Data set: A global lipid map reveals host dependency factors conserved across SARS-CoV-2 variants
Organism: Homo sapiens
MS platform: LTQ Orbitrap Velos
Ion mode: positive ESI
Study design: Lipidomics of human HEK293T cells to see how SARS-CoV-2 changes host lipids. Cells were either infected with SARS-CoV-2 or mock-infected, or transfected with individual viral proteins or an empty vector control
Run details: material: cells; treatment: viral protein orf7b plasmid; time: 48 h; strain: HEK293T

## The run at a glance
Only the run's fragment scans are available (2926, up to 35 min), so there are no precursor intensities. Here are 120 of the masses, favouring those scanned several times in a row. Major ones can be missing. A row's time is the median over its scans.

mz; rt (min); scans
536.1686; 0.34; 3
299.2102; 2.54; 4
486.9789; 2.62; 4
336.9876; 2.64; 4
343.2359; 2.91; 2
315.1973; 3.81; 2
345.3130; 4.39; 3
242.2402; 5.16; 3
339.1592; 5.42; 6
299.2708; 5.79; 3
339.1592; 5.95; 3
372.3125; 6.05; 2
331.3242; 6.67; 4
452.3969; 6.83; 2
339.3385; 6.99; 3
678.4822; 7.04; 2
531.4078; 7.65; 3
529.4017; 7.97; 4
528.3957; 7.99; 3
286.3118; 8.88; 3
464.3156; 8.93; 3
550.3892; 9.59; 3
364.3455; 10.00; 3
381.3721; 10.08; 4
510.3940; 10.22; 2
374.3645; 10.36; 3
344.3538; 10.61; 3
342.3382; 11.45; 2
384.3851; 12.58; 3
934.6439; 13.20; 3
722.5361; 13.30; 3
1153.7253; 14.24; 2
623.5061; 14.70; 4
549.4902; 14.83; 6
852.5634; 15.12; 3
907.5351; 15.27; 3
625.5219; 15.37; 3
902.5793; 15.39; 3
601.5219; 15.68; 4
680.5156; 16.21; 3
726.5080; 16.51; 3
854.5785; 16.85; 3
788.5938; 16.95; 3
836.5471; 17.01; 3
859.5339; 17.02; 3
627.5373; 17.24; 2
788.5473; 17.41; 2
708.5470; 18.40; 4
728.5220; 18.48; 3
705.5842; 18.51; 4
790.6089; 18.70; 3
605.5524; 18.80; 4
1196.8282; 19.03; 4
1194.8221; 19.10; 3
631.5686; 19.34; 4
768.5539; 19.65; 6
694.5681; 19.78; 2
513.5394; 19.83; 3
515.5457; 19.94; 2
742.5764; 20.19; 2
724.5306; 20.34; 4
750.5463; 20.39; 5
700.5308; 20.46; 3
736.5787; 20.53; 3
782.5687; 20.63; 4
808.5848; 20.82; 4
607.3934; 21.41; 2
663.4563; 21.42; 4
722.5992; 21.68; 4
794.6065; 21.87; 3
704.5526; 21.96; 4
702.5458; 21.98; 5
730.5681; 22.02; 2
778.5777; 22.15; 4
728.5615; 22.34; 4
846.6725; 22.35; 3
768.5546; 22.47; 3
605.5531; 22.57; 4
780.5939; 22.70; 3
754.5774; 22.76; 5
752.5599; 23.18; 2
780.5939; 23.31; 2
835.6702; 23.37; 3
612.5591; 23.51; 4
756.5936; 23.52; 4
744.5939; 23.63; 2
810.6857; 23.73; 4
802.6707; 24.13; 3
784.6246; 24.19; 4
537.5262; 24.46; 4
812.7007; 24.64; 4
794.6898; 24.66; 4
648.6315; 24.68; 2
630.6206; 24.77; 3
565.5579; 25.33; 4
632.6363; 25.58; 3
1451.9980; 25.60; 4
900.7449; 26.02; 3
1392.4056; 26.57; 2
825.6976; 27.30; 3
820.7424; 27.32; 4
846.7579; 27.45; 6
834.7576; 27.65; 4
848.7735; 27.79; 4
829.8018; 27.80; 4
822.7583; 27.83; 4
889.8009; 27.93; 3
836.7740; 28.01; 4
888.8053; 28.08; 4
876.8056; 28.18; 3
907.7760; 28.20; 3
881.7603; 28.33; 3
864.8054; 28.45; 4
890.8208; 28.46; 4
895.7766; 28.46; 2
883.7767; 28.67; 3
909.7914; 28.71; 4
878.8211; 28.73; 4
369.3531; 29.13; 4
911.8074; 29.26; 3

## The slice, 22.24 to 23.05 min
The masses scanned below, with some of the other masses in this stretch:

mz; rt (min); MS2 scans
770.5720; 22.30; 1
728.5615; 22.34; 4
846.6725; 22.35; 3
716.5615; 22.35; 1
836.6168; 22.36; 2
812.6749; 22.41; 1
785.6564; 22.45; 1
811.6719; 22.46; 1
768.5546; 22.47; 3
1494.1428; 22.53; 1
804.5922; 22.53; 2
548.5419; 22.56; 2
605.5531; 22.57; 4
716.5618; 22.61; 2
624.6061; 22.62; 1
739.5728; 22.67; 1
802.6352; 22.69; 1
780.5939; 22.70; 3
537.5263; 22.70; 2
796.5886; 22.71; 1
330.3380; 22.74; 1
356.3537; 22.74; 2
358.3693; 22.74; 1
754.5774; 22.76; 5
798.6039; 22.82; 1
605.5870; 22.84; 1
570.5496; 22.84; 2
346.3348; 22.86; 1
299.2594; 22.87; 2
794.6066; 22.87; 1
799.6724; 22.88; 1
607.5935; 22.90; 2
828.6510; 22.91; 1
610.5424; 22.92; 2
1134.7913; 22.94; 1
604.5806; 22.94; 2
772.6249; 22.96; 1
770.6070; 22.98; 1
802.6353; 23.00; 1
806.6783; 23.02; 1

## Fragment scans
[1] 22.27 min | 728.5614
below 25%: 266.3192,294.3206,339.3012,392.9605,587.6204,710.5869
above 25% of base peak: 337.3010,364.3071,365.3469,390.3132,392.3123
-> Ion formula probably C41H79NO7P+. This scan alone may not settle the call.

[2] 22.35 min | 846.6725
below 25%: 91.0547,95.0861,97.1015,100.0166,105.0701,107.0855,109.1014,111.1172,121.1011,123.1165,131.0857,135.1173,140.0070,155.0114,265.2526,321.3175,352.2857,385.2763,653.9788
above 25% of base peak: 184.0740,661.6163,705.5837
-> Fragments with one fitting formula: 135.1173 C10H15+, 131.0857 C10H11+, 109.1014 C8H13+, 107.0855 C8H11+, 105.0701 C8H9+, 97.1015 C7H13+, 95.0861 C7H11+, 91.0547 C7H7+. No confident formula. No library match.

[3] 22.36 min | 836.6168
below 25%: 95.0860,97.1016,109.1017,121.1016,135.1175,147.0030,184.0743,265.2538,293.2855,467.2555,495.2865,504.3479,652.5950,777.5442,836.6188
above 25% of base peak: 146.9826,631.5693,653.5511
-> Likely formula C46H88NO8P ([M+Na]+, ion C46H88NNaO8P+). This scan alone may not settle the call.
Peak assignments:
- m/z 146.9826 C2H5NaO4P+
- m/z 467.2555 C23H41NaO6P+
- m/z 631.5693 C41H75O4+
- m/z 777.5442 C43H79NaO8P+ (C3H9N lost)
- m/z 836.6188 C46H88NNaO8P+ precursor

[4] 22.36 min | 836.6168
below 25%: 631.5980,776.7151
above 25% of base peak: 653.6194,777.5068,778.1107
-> Ion formula probably C46H88NNaO8P+. This scan alone may not settle the call. Some main peaks are unassigned, so the spectrum may be mixed.

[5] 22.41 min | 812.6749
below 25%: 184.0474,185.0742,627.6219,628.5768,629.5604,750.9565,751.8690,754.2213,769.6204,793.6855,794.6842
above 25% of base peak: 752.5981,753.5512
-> Ion formula probably C47H92N2O6P+. What was isolated is the M+1 isotope of that ion.

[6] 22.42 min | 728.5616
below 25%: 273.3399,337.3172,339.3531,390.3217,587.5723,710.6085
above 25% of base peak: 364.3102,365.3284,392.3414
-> Ion formula probably C41H79NO7P+. This scan alone may not settle the call.

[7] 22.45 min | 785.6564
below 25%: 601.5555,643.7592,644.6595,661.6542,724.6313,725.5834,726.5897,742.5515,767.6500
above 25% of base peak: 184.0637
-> Probably SM 40:2;O2, C45H89N2O6P, as [M+H]+.
Peak assignments:
- m/z 184.0637 C11H8N2O+•

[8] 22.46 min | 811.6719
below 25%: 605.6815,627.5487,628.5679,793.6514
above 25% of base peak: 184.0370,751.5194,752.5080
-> Ion formula probably C47H92N2O6P+. This scan alone may not settle the call. Some main peaks are unassigned, so the spectrum may be mixed.

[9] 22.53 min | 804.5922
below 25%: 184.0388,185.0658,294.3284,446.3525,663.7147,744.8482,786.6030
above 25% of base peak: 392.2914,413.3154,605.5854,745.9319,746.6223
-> Ion formula probably C47H83NO7P+. This scan alone may not settle the call.

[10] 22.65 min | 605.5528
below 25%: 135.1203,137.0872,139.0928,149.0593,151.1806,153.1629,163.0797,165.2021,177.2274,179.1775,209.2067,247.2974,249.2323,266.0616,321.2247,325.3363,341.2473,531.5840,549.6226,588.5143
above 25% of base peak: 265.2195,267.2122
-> Ion formula probably C39H73O4+. Some main peaks are unassigned, so the spectrum may be mixed.

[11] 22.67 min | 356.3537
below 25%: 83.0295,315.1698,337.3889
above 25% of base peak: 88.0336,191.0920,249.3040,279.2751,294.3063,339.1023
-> The ion is C22H46NO2+. Some main peaks are unassigned, so the spectrum may be mixed.

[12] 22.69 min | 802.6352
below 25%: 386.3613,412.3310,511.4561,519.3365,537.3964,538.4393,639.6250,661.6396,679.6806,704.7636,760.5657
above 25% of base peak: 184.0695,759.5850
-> Ion formula probably C45H89NO8P+.

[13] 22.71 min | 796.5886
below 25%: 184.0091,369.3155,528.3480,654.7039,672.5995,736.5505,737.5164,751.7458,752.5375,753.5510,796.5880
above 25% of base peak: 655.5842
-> Ion formula probably C45H83NO8P+.
Peak assignments:
- m/z 737.5164 C42H74O8P+ (C3H9N lost)
- m/z 752.5375 C43H77O8P+•
- m/z 796.5880 C45H83NO8P+ precursor

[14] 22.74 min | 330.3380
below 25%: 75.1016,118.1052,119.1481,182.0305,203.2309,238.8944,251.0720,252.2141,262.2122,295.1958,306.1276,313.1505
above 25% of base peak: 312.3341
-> Ion formula probably C20H44NO2+. Some main peaks are unassigned, so the spectrum may be mixed.

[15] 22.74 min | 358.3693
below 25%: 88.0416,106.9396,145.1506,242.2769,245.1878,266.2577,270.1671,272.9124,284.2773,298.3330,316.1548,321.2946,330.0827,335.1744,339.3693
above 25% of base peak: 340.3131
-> Ion formula probably C22H48NO2+.

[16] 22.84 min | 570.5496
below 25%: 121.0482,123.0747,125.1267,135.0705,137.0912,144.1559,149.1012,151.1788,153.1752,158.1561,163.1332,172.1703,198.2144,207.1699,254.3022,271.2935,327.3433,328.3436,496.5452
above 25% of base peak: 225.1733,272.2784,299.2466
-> Ion formula probably C35H72NO4+. This scan alone may not settle the call. Some main peaks are unassigned, so the spectrum may be mixed.

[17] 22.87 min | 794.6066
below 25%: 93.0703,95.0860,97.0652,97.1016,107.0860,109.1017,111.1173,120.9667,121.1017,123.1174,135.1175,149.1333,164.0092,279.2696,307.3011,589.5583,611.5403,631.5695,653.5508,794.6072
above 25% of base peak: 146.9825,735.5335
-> Tentatively the lipid PC O-36:2 (C44H86NO7P, [M+Na]+).
Peak assignments:
- m/z 95.0860 C7H11+
- m/z 121.1017 C9H13+
- m/z 135.1175 C10H15+
- m/z 146.9825 C2H5NaO4P+
- m/z 164.0092 C2H8NNaO4P+
- m/z 279.2696 C19H35O+
- m/z 307.3011 C21H39O+
- m/z 589.5583 C39H73O3+
- m/z 611.5403 C39H72NaO3+
- m/z 631.5695 C41H75O4+
- m/z 735.5335 C41H77NaO7P+ (C3H9N lost)
- m/z 794.6072 C44H86NNaO7P+ precursor

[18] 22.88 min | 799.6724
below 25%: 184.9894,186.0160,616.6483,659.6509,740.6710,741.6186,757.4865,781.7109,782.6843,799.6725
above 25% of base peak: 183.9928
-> Likely formula C46H91N2O6P ([M+H]+, ion C46H92N2O6P+). This scan alone may not settle the call.
Peak assignments:
- m/z 183.9928 C7H5O4P+•
- m/z 740.6710 C45H91NO4P+ (CHNO2 lost)
- m/z 799.6725 C46H92N2O6P+ precursor

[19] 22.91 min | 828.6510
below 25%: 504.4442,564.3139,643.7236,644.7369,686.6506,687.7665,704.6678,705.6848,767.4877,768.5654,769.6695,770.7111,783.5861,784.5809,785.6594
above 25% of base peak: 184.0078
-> Ion formula probably C47H91NO8P+. This scan alone may not settle the call.

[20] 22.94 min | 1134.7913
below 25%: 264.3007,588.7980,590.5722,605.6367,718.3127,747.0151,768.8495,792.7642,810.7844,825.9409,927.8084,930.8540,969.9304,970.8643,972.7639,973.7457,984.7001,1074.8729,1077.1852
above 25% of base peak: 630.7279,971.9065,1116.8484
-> Ion formula probably C60H112NO18+. This scan alone may not settle the call.

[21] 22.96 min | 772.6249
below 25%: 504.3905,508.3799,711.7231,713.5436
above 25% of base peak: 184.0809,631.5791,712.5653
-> The ion is C44H87NO7P+.

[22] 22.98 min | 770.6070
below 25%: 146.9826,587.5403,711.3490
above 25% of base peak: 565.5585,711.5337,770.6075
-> Likely formula C42H86NO7P ([M+Na]+, ion C42H86NNaO7P+). Class: Glycerophospholipids.
Peak assignments:
- m/z 146.9826 C2H5NaO4P+
- m/z 565.5585 C37H73O3+
- m/z 587.5403 C37H72NaO3+
- m/z 711.5337 C39H77NaO7P+ (C3H9N lost)
- m/z 770.6075 C42H86NNaO7P+ precursor

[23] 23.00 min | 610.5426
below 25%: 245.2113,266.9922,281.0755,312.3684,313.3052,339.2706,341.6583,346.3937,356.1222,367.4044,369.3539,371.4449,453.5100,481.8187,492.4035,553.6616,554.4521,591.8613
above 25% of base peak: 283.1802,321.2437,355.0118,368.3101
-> The ion is C37H72NO5+. This scan alone may not settle the call.

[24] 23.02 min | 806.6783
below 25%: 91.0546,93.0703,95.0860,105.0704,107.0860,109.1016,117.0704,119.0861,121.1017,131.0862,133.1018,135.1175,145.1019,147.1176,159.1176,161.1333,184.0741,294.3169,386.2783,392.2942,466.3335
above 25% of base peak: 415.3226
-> Fragments with one fitting formula: 121.1017 C9H13+, 95.0860 C7H11+, 93.0703 C7H9+. No confident formula. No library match.

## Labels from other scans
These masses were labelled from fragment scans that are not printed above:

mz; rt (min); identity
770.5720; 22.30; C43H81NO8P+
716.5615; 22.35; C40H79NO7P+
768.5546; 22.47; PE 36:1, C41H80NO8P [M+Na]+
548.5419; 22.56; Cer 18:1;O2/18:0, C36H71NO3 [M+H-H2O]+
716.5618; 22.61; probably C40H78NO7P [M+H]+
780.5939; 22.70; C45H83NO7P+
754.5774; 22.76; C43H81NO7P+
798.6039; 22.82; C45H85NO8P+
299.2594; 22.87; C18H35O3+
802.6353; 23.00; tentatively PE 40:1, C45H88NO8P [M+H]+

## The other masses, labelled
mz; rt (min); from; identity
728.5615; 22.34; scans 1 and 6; tentatively C41H79NO7P+
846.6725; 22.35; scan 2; unknown
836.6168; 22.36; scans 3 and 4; probably C46H88NO8P [M+Na]+
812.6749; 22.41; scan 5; perhaps an isotope peak of C47H92N2O6P+
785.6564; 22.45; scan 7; likely SM 40:2;O2, C45H89N2O6P [M+H]+
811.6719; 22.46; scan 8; tentatively C47H92N2O6P+ (the spectrum may be mixed)
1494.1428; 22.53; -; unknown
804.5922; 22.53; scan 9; tentatively C47H83NO7P+
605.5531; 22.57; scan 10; tentatively C39H73O4+ (the spectrum may be mixed)
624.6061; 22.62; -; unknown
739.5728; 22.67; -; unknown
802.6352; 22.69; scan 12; tentatively C45H89NO8P+
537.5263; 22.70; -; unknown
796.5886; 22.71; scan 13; tentatively C45H83NO8P+
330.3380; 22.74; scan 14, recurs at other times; tentatively C20H44NO2+ (the spectrum may be mixed) (perhaps background, or a peak's tail)
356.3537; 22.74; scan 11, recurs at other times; probably C22H46NO2+ (the spectrum may be mixed) (perhaps background, or a peak's tail)
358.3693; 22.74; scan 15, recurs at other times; tentatively C22H48NO2+ (perhaps background, or a peak's tail)
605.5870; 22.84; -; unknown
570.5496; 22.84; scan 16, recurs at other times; tentatively C35H72NO4+ (the spectrum may be mixed) (perhaps background, or a peak's tail)
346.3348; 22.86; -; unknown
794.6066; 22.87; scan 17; tentatively PC O-36:2, C44H86NO7P [M+Na]+
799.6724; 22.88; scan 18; probably C46H91N2O6P [M+H]+
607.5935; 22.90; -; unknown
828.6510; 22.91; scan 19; tentatively C47H91NO8P+
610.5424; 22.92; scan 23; probably C37H72NO5+
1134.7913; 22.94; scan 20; tentatively C60H112NO18+
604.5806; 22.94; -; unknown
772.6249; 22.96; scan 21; probably C44H87NO7P+
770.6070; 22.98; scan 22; probably C42H86NO7P [M+Na]+
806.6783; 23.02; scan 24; unknown